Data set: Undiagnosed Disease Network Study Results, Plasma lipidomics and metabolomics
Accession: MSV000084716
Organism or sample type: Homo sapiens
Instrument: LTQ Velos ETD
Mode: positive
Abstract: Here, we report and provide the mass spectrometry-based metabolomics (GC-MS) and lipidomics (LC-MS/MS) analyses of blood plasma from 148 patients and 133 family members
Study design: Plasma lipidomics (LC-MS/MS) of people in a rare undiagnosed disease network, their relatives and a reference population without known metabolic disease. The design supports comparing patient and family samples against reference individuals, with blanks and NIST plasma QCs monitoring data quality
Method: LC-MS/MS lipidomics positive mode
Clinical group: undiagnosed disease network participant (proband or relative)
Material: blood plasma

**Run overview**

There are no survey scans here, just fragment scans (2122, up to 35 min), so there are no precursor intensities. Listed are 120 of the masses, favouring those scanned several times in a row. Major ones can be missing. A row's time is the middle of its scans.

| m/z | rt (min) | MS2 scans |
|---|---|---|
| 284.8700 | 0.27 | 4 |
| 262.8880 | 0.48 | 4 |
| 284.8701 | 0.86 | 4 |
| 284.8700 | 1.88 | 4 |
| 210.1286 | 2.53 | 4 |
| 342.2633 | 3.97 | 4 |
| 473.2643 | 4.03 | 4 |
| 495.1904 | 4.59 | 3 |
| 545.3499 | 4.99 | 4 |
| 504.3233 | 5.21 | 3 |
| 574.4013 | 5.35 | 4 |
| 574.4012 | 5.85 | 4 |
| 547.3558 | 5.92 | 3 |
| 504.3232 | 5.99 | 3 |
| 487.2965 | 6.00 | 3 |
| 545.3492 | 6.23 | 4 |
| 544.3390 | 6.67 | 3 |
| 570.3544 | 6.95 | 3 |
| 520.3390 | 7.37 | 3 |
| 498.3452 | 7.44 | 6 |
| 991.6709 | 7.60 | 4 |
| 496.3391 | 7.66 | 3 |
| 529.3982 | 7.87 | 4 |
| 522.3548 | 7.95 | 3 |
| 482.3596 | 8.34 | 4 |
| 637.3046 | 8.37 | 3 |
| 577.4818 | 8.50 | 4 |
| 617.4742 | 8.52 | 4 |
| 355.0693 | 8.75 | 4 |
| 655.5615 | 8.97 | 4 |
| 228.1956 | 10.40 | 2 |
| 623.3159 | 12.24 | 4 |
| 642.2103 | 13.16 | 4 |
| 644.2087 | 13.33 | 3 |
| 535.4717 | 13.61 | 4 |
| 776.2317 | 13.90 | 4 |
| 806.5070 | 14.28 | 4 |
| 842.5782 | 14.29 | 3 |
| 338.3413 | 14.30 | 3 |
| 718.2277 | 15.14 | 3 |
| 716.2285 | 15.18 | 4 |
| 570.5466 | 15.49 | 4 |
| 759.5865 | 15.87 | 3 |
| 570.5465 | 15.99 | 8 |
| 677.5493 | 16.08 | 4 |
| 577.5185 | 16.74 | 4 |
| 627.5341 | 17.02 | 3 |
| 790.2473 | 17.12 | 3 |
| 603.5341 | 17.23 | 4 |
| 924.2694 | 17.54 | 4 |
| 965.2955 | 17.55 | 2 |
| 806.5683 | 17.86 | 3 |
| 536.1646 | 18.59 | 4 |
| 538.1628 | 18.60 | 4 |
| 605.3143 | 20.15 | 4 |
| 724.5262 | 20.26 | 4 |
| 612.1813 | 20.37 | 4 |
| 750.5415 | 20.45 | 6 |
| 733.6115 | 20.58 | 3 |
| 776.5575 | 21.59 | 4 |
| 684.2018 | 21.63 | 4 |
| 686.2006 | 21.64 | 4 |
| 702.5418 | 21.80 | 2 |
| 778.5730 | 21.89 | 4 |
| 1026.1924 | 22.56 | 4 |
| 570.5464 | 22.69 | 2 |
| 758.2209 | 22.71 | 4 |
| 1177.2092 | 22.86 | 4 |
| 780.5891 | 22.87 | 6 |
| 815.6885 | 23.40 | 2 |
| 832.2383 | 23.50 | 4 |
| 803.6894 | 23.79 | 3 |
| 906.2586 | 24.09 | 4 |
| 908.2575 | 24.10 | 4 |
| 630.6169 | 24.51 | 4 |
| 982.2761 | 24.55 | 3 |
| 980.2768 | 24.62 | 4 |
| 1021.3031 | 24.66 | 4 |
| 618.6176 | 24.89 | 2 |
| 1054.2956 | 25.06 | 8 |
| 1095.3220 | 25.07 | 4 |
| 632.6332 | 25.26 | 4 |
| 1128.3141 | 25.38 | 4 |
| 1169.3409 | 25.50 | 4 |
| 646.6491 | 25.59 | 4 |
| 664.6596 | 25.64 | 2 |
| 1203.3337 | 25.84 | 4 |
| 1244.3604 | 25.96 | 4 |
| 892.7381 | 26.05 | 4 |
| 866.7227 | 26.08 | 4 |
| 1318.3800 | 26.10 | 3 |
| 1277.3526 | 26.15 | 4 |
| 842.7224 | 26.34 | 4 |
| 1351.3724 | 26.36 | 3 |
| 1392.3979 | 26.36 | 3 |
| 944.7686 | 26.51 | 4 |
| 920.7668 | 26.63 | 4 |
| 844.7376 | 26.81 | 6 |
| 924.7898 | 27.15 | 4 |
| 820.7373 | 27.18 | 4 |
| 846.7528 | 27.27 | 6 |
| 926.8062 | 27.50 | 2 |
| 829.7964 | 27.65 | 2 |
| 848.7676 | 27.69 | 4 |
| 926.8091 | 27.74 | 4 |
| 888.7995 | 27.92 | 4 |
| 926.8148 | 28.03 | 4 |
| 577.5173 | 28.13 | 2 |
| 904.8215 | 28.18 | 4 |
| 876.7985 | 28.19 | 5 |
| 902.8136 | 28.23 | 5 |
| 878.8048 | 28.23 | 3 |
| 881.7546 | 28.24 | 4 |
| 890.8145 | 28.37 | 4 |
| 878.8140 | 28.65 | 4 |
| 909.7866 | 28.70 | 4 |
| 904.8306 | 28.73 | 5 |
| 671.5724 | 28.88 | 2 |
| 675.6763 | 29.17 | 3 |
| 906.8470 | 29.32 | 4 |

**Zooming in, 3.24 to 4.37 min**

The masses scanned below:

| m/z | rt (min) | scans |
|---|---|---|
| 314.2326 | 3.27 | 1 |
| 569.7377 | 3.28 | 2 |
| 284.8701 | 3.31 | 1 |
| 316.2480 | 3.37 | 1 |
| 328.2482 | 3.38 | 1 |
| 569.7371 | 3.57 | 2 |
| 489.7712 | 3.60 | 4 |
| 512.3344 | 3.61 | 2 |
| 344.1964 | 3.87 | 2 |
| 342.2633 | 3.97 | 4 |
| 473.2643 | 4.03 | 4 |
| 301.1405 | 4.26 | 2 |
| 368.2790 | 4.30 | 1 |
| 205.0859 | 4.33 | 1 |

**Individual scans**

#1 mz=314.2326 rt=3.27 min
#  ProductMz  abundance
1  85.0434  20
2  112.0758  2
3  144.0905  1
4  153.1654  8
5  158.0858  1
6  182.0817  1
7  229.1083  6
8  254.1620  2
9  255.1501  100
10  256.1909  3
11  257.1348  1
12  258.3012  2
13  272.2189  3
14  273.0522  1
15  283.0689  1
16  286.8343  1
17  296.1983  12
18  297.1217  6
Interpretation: Tentative composition C17H32NO4+. A better scan would help confirm this. Some main peaks are unassigned, so the spectrum may be mixed.

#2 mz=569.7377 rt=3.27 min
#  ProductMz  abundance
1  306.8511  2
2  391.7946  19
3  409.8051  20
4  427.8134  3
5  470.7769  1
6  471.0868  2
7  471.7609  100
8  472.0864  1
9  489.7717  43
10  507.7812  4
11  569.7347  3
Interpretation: Reads as inorganic or metal-containing ion. Confidence 0.80.

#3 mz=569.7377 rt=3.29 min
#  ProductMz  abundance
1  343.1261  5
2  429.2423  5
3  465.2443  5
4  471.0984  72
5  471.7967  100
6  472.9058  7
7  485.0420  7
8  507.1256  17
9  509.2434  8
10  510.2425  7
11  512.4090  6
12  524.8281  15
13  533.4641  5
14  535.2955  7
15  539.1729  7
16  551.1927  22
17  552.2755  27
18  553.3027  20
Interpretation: Reads as inorganic or metal-containing ion. A better scan would help confirm this. Confidence 0.77.

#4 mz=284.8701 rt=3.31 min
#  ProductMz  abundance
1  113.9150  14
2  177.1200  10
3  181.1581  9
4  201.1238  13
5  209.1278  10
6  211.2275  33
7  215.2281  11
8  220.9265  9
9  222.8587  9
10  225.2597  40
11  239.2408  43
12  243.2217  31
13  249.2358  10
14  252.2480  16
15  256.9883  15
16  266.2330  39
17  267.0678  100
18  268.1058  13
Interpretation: Reads as inorganic or metal-containing ion. A better scan would help confirm this. Confidence 0.78.

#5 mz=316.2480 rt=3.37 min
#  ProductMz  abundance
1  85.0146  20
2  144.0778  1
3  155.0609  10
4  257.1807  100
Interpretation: Tentative composition C17H34NO4+. Some main peaks are unassigned, so the spectrum may be mixed.

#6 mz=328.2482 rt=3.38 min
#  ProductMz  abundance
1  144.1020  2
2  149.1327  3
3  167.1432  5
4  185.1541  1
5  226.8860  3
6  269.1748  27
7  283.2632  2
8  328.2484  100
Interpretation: Ion formula C18H34NO4+; adduct and structure open. Confidence 1.00. Class: Fatty Acyls.
Peaks:
- 328.2484: precursor
- 269.1748: C15H25O4+ (loss of C3H9N)
- 167.1432: C11H19O+
- 149.1327: C11H17+
- 144.1020: C7H14NO2+

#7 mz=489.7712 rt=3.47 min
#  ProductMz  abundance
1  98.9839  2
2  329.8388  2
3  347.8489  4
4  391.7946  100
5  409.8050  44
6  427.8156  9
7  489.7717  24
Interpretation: Reads as inorganic or metal-containing ion. Confidence 0.80.

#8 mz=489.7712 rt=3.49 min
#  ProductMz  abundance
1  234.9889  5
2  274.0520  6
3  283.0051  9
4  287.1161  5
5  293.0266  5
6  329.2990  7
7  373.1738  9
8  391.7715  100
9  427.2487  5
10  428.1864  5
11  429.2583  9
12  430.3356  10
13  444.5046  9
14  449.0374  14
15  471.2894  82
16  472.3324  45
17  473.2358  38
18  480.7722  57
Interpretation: Reads as inorganic or metal-containing ion. A better scan would help confirm this. Confidence 0.78.

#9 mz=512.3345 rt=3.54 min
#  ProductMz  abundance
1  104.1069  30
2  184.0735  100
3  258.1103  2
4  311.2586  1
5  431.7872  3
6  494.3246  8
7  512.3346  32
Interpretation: Tentatively the lipid LPC 16:0;O (C24H50NO8P, [M+H]+). Confidence 0.99.
Peaks:
- 512.3346: precursor
- 494.3246: C24H49NO7P+ (loss of H2O)
- 184.0735: C5H15NO4P+
- 104.1069: C5H14NO+

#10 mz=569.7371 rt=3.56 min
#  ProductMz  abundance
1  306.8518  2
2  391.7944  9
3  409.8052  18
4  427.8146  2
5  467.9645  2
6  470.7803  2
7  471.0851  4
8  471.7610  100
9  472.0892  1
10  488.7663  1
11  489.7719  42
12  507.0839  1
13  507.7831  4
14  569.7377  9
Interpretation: Reads as inorganic or metal-containing ion. Confidence 0.80.

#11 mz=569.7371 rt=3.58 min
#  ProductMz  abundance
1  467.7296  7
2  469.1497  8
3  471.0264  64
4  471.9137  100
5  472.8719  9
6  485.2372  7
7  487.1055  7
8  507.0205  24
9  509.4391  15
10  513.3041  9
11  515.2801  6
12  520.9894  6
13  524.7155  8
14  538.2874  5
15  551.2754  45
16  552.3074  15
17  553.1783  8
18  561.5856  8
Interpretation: Reads as inorganic or metal-containing ion. A better scan would help confirm this. Confidence 0.76.

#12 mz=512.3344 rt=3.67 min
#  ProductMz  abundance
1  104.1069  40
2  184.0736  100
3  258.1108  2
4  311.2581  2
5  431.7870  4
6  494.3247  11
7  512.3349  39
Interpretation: Tentatively the lipid LPC 16:0;O (C24H50NO8P, [M+H]+). Confidence 0.99.
Peaks:
- 512.3349: precursor
- 494.3247: C24H49NO7P+ (loss of H2O)
- 184.0736: C5H15NO4P+
- 104.1069: C5H14NO+

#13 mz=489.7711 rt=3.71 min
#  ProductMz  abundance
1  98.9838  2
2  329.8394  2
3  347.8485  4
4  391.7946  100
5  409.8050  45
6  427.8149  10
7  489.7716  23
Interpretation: Reads as inorganic or metal-containing ion. Confidence 0.80.

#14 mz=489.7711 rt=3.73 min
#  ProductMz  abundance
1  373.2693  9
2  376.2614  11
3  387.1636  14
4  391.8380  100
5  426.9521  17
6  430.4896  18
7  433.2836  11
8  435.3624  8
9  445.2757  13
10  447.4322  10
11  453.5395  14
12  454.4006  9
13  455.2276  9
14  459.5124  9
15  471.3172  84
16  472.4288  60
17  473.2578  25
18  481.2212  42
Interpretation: Reads as inorganic or metal-containing ion. A better scan would help confirm this. Confidence 0.78.

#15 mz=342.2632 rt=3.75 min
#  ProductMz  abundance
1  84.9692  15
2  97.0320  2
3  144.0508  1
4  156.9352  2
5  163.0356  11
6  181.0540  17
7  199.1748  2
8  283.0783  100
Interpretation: Tentative composition C19H36NO4+. A better scan would help confirm this. Some main peaks are unassigned, so the spectrum may be mixed.

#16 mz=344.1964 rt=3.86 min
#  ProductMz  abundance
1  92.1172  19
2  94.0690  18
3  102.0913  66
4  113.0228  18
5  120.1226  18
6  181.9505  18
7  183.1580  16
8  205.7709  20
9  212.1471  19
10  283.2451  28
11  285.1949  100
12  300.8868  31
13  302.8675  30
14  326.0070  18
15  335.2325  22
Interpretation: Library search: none. Formula: undetermined. Fragments with one fitting formula: 113.0228 C5H5O3+, 102.0913 C5H12NO+.

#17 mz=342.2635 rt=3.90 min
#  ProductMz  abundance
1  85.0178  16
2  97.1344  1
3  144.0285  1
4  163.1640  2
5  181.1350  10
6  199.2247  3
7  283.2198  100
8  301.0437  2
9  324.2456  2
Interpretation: Tentative composition C19H36NO4+. A better scan would help confirm this. Some main peaks are unassigned, so the spectrum may be mixed.

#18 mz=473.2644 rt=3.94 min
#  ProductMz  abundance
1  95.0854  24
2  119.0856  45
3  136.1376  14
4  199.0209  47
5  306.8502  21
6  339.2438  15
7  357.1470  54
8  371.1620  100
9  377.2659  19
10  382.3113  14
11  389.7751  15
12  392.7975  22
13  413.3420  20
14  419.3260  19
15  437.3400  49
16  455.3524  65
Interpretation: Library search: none. Formula: undetermined. Fragments with one fitting formula: 119.0856 C9H11+, 95.0854 C7H11+.

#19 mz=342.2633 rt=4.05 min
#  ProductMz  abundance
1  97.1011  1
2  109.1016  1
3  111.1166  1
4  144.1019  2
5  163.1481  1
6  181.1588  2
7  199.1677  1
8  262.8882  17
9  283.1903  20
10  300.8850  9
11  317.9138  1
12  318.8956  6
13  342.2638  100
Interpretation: Ion formula C19H36NO4+; adduct and structure open.

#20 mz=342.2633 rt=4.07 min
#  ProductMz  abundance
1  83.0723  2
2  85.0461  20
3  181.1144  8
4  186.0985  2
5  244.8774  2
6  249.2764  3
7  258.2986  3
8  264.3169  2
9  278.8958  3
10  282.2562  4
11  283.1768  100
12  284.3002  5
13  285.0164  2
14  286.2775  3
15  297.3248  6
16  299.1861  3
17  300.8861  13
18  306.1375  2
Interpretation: Ion formula C19H36NO4+; adduct and structure open. A better scan would help confirm this.

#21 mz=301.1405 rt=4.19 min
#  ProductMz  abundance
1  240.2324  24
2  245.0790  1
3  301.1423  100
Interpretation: Tentative composition C16H22NaO4+. This ion alone may not settle the call.

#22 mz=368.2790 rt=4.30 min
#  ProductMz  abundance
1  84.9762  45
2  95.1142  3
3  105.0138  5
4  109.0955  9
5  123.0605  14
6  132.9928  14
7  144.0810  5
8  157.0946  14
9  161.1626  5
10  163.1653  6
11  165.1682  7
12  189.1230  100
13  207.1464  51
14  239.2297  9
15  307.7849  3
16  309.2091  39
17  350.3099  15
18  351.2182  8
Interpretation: Tentative composition C21H38NO4+. A better scan would help confirm this. Some main peaks are unassigned, so the spectrum may be mixed.

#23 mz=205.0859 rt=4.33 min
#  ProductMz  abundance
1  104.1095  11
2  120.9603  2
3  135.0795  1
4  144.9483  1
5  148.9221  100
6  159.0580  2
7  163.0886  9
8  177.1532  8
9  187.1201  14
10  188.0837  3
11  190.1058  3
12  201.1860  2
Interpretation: Tentative composition C12H13O3+. A better scan would help confirm this. Some main peaks are unassigned, so the spectrum may be mixed.

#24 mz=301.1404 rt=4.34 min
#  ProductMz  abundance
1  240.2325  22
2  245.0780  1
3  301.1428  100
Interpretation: Ion formula C16H22NaO4+; adduct and structure open. This ion alone may not settle the call.

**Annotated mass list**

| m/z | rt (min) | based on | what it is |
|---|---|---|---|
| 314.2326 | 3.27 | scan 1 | tentatively C17H32NO4+ (the spectrum may be mixed) |
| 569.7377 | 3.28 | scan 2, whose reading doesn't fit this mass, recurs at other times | unlabelled (perhaps background, or a peak's tail) |
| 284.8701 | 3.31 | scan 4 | probably an inorganic or metal-containing ion |
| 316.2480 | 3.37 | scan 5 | tentatively C17H34NO4+ (the spectrum may be mixed) |
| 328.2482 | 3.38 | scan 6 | C18H34NO4+ |
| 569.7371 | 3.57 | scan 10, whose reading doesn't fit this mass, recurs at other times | unlabelled (perhaps background, or a peak's tail) |
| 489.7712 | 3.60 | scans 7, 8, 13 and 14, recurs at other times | probably an inorganic or metal-containing ion (perhaps background, or a peak's tail) |
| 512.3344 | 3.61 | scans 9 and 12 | tentatively LPC 16:0;O, C24H50NO8P [M+H]+ |
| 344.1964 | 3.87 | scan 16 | unlabelled |
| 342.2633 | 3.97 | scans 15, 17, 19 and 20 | tentatively C19H36NO4+ (the spectrum may be mixed) |
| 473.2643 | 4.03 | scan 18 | unlabelled |
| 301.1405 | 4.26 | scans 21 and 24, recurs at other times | tentatively C16H22NaO4+ (perhaps background, or a peak's tail) |
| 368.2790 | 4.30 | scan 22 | tentatively C21H38NO4+ (the spectrum may be mixed) |
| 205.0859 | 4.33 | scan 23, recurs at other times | tentatively C12H13O3+ (the spectrum may be mixed) (perhaps background, or a peak's tail) |